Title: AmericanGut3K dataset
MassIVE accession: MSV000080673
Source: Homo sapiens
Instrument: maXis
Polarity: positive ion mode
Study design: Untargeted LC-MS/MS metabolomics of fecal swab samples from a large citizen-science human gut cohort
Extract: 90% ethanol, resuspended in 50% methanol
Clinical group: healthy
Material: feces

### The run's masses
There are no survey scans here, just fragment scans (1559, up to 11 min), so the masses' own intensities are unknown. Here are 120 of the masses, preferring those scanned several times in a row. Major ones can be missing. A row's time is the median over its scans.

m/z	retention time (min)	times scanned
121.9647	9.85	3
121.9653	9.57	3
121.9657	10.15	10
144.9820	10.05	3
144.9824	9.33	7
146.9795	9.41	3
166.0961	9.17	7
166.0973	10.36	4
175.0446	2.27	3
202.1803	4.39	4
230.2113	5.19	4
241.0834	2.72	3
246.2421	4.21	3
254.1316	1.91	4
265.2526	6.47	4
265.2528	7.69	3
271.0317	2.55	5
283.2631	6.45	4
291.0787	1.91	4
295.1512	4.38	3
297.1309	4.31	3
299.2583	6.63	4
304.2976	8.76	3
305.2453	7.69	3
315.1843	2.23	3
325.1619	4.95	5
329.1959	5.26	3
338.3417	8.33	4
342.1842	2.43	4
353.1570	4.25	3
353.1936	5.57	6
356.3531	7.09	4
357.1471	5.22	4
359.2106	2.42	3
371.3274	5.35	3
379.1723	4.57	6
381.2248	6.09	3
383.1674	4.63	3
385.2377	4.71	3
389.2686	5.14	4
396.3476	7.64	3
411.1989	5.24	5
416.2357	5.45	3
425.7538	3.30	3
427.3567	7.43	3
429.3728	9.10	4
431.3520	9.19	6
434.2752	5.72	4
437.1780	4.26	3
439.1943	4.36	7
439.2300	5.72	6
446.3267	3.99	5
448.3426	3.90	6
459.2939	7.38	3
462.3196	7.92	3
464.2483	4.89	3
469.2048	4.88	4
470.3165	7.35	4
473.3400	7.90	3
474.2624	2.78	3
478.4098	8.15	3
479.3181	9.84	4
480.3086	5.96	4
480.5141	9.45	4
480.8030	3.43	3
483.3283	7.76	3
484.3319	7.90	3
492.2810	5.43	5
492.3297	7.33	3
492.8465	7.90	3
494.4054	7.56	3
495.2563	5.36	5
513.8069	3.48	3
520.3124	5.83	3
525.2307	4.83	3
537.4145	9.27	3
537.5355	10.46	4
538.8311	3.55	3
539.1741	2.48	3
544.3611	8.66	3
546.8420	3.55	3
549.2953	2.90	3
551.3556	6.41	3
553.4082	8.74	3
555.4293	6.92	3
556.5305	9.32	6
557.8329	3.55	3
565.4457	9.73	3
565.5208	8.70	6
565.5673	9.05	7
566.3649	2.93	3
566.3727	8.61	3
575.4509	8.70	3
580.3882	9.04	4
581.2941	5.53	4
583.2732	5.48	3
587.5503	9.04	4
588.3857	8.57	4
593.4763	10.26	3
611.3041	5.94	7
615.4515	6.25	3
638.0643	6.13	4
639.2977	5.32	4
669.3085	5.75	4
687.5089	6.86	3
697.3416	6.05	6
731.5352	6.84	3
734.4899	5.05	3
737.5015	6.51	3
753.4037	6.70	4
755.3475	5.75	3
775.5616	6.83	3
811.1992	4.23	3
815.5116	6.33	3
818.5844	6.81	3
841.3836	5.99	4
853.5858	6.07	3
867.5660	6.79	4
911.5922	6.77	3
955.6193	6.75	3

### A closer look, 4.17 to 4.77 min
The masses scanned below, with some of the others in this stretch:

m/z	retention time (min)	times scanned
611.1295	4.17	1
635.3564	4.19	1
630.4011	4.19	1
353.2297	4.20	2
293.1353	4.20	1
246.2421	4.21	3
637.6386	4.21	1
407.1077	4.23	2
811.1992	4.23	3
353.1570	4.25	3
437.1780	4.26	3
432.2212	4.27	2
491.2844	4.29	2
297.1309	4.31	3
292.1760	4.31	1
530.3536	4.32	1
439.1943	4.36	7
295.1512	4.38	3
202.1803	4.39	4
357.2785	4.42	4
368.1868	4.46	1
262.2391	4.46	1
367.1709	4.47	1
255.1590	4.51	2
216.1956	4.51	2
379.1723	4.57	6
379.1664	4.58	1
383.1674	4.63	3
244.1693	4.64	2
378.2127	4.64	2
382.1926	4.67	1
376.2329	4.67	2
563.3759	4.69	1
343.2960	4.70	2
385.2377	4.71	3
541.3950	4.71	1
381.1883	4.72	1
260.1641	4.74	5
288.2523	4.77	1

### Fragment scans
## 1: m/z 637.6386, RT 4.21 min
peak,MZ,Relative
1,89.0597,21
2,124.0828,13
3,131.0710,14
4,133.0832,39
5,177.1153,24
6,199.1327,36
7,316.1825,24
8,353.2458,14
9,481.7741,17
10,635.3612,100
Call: Fragments with one fitting formula: 131.0710 C6H11O3+, 89.0597 C4H9O2+. Often a marker: 89.0597 (polyethylene glycol unit); isomers are possible. Formula: undetermined. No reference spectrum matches.

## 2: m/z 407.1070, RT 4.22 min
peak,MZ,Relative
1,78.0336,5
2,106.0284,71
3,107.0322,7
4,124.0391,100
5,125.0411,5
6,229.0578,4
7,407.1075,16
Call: Formula: undetermined. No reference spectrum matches.

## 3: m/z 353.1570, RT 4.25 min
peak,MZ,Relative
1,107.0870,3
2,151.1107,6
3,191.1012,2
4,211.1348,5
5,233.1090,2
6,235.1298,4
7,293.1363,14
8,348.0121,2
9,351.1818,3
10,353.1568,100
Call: Best ion formula, uncertain: C16H26NaO7+.

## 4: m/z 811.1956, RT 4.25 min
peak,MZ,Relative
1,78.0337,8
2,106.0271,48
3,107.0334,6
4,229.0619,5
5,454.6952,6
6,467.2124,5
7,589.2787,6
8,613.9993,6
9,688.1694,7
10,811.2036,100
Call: Ion C42H31N6O12+, likely [M+H]+ of C42H30N6O12; structure open. Estimated probability 0.89. Likely class: Carboxylic acids and derivatives.
Peaks:
m/z 811.2036 C42H31N6O12+ (precursor)
m/z 106.0271 C4H2N4+•
m/z 78.0337 C5H4N+
Chance of each structure for C42H30N6O12 [M+H]+:
0.47 inositol hexanicotinate, O=C(OC1C(OC(=O)c2cccnc2)C(OC(=O)c2cccnc2)C(OC(=O)c2cccnc2)C(OC(=O)c2cccnc2)C1OC(=O)c1cccnc1)c1cccnc1
0.10 O=C(OC1C(OC(=O)c2cccnc2)C(OC(=O)c2cccnc2)C(OC(=O)c2ccccn2)C(OC(=O)c2cccnc2)C1OC(=O)c1cccnc1)c1cccnc1
0.06 O=C(OC1C(OC(=O)c2cccnc2)C(OC(=O)c2cccnc2)C(OC(=O)c2cccnc2)C(OC(=O)c2cccnc2)C1OC(=O)c1cccnc1)c1ccncc1
0.37 not listed

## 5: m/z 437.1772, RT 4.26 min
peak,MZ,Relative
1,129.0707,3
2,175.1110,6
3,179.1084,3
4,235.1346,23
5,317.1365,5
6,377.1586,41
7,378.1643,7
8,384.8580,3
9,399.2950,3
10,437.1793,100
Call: The ion is C20H30NaO9+. A better scan would help confirm this. Estimated probability 0.91.
Peaks:
m/z 437.1793 C20H30NaO9+ (precursor)
m/z 175.1110 C12H15O+

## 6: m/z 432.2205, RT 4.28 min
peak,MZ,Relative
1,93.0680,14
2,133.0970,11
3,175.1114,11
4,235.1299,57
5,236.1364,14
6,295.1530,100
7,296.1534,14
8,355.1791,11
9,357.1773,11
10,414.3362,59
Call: Best ion formula, uncertain: C20H34NO9+. A better scan would help confirm this. Much of the strong signal is not assigned to this ion.

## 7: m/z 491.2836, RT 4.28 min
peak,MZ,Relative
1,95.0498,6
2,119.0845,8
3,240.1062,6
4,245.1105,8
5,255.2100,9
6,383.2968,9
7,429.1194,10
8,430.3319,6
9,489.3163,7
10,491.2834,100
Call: Best ion formula, uncertain: C22H44NaO10+. This ion alone may not settle the call.

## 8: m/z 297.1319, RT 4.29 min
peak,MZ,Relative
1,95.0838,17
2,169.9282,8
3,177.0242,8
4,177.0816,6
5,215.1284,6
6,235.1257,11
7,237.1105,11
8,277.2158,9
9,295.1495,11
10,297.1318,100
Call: The ion is C13H22NaO6+. A better scan would help confirm this.

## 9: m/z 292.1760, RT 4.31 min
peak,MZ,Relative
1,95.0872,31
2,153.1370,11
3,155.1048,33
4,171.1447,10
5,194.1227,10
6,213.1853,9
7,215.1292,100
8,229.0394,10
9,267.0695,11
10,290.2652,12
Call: The ion is C13H26NO6+. A better scan would help confirm this. Much of the strong signal is not assigned to this ion.

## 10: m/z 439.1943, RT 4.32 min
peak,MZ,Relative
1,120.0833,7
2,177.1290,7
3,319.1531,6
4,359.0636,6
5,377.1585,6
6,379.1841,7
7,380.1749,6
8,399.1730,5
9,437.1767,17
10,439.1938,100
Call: Best ion formula, uncertain: C20H32NaO9+. A better scan would help confirm this.

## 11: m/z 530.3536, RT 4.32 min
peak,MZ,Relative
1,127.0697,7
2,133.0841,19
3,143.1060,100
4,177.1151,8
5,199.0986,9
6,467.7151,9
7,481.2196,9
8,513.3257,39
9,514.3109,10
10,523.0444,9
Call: [M+NH4]+ of C24H48O11; best candidate, uncertain: CCCCCC(=O)OCCOCCOCCOCCOCCOCCOCCOCCOCCO. A better scan would help confirm this. Estimated probability 0.65.
Peaks:
m/z 513.3257 C24H49O11+ (NH3 lost)
m/z 143.1060 C8H15O2+
Chance of each structure for C24H48O11 [M+NH4]+:
0.65 CCCCCC(=O)OCCOCCOCCOCCOCCOCCOCCOCCOCCO
0.35 not listed

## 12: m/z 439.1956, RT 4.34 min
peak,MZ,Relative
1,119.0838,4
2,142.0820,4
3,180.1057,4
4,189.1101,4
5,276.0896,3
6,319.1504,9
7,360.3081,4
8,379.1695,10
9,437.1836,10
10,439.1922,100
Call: Best ion formula, uncertain: C20H32NaO9+. A better scan would help confirm this.

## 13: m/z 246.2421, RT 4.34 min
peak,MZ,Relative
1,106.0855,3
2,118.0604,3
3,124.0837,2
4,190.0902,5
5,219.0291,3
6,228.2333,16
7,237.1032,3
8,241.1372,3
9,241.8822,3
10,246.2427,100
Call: Best ion formula, uncertain: C14H32NO2+.

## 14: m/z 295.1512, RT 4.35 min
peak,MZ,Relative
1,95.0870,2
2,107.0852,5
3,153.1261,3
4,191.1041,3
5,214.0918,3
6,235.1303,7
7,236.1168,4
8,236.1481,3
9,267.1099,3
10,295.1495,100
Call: Best ion formula, uncertain: C14H24NaO5+.

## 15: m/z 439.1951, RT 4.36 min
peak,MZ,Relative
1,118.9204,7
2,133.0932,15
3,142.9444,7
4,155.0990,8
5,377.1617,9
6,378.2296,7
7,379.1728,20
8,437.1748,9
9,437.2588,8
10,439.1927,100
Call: Best ion formula, uncertain: C20H32NaO9+. A better scan would help confirm this.

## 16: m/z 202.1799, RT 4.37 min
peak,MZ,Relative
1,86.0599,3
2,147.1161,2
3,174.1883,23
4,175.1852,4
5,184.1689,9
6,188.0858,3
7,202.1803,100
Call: The ion is C11H24NO2+. A better scan would help confirm this.

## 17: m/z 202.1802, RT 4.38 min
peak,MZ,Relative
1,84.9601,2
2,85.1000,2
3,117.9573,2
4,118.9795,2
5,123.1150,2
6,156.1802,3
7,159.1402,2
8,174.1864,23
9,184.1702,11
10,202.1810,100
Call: The ion is C11H24NO2+. A better scan would help confirm this.

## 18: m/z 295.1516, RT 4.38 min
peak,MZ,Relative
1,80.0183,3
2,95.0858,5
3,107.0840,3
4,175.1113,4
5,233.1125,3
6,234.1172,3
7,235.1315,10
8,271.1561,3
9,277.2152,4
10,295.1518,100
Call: Best ion formula, uncertain: C14H24NaO5+.

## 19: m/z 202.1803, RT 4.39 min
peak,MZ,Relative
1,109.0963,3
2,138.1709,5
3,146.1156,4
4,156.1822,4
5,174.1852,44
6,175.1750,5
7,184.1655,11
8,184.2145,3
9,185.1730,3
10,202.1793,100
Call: Ion C11H24NO2+, likely [M+H]+ of C11H23NO2; structure open. A better scan would help confirm this. Estimated probability 0.80.
Peaks:
m/z 202.1793 C11H24NO2+ (precursor)
m/z 174.1852 C10H24NO+ (CO lost)
Chance of each structure for C11H23NO2 [M+H]+:
0.14 11-aminoundecanoicacid, NCCCCCCCCCCC(=O)O
0.86 not listed

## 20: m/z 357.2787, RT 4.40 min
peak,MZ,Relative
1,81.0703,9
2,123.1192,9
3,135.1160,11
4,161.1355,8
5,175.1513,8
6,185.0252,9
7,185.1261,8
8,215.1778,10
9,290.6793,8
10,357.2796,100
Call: Best ion formula, uncertain: C24H37O2+.

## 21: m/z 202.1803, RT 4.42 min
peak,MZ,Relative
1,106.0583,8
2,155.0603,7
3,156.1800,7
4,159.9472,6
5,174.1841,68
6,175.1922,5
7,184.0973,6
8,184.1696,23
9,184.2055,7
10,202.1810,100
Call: Ion C11H24NO2+, likely [M+H]+ of C11H23NO2; structure open. A better scan would help confirm this. Estimated probability 0.88.
Peaks:
m/z 202.1810 C11H24NO2+ (precursor)
m/z 184.1696 C11H22NO+ (H2O lost)
m/z 174.1841 C10H24NO+ (CO lost)

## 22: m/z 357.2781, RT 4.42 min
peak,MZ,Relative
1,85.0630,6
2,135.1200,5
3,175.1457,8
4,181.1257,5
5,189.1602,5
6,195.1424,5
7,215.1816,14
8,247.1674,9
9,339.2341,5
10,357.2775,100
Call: The ion is C24H37O2+.

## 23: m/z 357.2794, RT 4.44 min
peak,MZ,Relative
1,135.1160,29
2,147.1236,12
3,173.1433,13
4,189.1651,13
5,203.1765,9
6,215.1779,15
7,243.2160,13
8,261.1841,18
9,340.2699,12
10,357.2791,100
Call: Best ion formula, uncertain: C24H37O2+.

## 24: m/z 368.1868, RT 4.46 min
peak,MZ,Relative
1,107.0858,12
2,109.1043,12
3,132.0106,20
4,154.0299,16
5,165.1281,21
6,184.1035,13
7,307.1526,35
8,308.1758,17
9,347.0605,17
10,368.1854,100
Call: Best ion formula, uncertain: C22H26NO4+. A better scan would help confirm this.

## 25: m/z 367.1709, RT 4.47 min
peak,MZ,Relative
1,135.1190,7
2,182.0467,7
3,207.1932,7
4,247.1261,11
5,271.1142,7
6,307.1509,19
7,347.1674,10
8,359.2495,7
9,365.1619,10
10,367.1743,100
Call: Best ion formula, uncertain: C17H28NaO7+. A better scan would help confirm this.

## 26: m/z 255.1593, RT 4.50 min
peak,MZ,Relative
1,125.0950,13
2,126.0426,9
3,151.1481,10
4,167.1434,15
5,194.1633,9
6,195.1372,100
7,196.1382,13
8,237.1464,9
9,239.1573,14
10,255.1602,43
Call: Best ion formula, uncertain: C14H23O4+. Estimated probability 0.68.
Peaks:
m/z 255.1602 C14H23O4+ (precursor)
m/z 195.1372 C12H19O2+ (C2H4O2 lost)
m/z 167.1434 C11H19O+ (C3H4O3 lost)
m/z 151.1481 C11H19+
m/z 125.0950 C8H13O+

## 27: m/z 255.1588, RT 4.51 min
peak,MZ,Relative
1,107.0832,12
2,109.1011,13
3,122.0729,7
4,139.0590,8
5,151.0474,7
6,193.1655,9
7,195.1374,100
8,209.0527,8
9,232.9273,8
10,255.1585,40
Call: Best ion formula, uncertain: C14H23O4+. Estimated probability 0.70.
Peaks:
m/z 255.1585 C14H23O4+ (precursor)
m/z 195.1374 C12H19O2+ (C2H4O2 lost)
m/z 109.1011 C8H13+

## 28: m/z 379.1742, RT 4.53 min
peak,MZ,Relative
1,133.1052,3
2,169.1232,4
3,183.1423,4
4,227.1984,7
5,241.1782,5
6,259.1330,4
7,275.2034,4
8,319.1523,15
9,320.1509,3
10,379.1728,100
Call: The ion is C18H28NaO7+. A better scan would help confirm this.

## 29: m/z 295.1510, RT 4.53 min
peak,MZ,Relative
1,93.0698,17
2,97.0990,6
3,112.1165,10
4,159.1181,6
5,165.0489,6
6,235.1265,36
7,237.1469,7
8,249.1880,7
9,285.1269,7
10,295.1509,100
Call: Best ion formula, uncertain: C14H24NaO5+. A better scan would help confirm this.

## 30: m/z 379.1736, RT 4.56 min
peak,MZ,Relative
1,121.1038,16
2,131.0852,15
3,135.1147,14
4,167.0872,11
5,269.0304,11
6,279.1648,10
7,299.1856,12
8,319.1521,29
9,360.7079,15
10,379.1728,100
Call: Best ion formula, uncertain: C20H27O7+. A better scan would help confirm this.

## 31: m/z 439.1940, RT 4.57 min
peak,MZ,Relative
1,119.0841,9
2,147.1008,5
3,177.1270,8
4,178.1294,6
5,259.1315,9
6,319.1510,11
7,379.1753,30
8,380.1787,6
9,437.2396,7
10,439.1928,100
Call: Best ion formula, uncertain: C20H32NaO9+.

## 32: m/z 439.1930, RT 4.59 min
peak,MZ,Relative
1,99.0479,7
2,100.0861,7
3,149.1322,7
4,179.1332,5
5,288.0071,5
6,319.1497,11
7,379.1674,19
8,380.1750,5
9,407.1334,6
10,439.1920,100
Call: The ion is C20H32NaO9+. A better scan would help confirm this.

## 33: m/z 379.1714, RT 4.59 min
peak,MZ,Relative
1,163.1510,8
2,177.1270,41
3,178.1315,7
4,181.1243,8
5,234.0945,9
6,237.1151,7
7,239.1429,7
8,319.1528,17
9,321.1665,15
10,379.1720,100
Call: The ion is C18H28NaO7+. A better scan would help confirm this.

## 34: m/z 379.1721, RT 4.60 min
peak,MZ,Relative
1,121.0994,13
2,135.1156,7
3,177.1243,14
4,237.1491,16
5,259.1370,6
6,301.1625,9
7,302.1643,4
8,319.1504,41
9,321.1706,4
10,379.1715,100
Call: Best ion formula, uncertain: C18H28NaO7+. Estimated probability 0.61.
Peaks:
m/z 379.1715 C18H28NaO7+ (precursor)
m/z 321.1706 C18H25O5+
m/z 319.1504 C16H24NaO5+ (C2H4O2 lost)
m/z 237.1491 C14H21O3+
m/z 135.1156 C10H15+

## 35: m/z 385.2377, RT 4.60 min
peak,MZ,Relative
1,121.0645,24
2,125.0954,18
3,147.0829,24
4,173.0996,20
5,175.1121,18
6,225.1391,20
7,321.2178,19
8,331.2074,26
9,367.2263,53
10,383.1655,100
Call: Best ion formula, uncertain: C24H33O4+. Much of the strong signal is not assigned to this ion.

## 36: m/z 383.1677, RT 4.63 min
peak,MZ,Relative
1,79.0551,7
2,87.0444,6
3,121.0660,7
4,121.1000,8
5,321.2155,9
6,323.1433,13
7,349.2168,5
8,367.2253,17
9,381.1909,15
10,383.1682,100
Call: Ion C17H28NaO8+, likely [M+Na]+ of C17H28O8; structure open.

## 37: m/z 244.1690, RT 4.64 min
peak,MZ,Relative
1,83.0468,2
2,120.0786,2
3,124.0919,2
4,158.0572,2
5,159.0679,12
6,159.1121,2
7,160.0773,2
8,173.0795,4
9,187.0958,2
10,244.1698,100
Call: Ion C16H22NO+, likely [M+H]+ of C16H21NO; structure open.

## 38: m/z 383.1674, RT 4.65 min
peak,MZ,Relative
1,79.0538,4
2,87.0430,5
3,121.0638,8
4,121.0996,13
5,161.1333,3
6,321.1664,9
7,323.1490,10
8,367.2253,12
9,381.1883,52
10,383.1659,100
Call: Best ion formula, uncertain: C17H28NaO8+.

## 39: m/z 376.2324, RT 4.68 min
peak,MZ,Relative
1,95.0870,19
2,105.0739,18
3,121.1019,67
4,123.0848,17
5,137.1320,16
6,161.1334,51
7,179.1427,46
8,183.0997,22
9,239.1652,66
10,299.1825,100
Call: The ion is C18H34NO7+. A better scan would help confirm this.

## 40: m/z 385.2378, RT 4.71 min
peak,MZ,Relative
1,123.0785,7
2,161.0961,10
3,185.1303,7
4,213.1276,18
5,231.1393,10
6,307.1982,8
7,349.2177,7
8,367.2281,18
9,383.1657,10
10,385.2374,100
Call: The ion is C24H33O4+.

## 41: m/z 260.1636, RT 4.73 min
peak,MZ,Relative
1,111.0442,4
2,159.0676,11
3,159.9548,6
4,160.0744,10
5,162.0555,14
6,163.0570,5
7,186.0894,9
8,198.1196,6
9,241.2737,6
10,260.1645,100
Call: Ion C16H22NO2+, likely [M+H]+ of C16H21NO2; structure open. Estimated probability 0.81.
Peaks:
m/z 260.1645 C16H22NO2+ (precursor)
m/z 162.0555 C9H8NO2+ (C7H14 lost)
m/z 160.0744 C10H10NO+
m/z 159.0676 C10H9NO+•
m/z 111.0442 C6H7O2+
Chance of each structure for C16H21NO2 [M+H]+:
0.11 2-heptyl-3-hydroxy-3H-quinolin-4-one, CCCCCCCC1=Nc2ccccc2C(=O)C1O
0.04 3-methyl-1-(2-methylquinolin-8-yl)oxypentan-2-ol, CCC(C)C(O)COc1cccc2ccc(C)nc12
0.85 not listed

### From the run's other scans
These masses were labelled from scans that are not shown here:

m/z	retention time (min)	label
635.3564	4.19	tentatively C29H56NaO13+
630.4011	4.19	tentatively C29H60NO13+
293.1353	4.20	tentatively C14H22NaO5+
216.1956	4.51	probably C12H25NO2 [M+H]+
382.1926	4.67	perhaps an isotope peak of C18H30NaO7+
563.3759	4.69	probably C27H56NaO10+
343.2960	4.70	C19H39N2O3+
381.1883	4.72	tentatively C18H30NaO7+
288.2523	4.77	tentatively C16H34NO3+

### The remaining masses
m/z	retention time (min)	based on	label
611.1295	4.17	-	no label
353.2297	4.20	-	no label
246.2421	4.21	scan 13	tentatively C14H32NO2+
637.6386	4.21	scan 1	no label
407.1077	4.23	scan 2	no label
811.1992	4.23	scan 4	probably C42H30N6O12 [M+H]+
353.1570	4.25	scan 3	tentatively C16H26NaO7+
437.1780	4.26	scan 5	probably C20H30NaO9+
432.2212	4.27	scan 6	tentatively C20H34NO9+ (the spectrum may be mixed)
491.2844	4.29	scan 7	tentatively C22H44NaO10+
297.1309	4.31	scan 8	probably C13H22NaO6+
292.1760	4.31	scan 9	probably C13H26NO6+ (the spectrum may be mixed)
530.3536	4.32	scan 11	tentatively CCCCCC(=O)OCCOCCOCCOCCOCCOCCOCCOCCOCCO, C24H48O11 [M+NH4]+, usually a lab contaminant
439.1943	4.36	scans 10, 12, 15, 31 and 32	tentatively C20H32NaO9+
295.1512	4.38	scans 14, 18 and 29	tentatively C14H24NaO5+
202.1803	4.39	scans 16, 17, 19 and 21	probably C11H23NO2 [M+H]+
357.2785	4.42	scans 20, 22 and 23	tentatively C24H37O2+
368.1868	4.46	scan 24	tentatively C22H26NO4+
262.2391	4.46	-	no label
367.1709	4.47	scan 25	tentatively C17H28NaO7+
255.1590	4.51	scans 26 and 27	tentatively C14H23O4+
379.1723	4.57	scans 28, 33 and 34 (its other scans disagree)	probably C18H28NaO7+
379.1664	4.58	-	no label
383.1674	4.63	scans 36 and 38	probably C17H28O8 [M+Na]+
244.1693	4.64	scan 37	probably C16H21NO [M+H]+
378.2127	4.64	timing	probably [M+NH4]+ of the molecule that gives 383.1674 (C17H28O8)
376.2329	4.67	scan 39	probably C18H34NO7+
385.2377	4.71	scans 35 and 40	tentatively C24H33O4+ (the spectrum may be mixed)
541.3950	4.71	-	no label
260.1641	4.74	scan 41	probably C16H21NO2 [M+H]+

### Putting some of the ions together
- At 4.63 min, 2 masses probably come from one molecule, C17H28O8: 383.1674 [M+Na]+ and 378.2127 [M+NH4]+.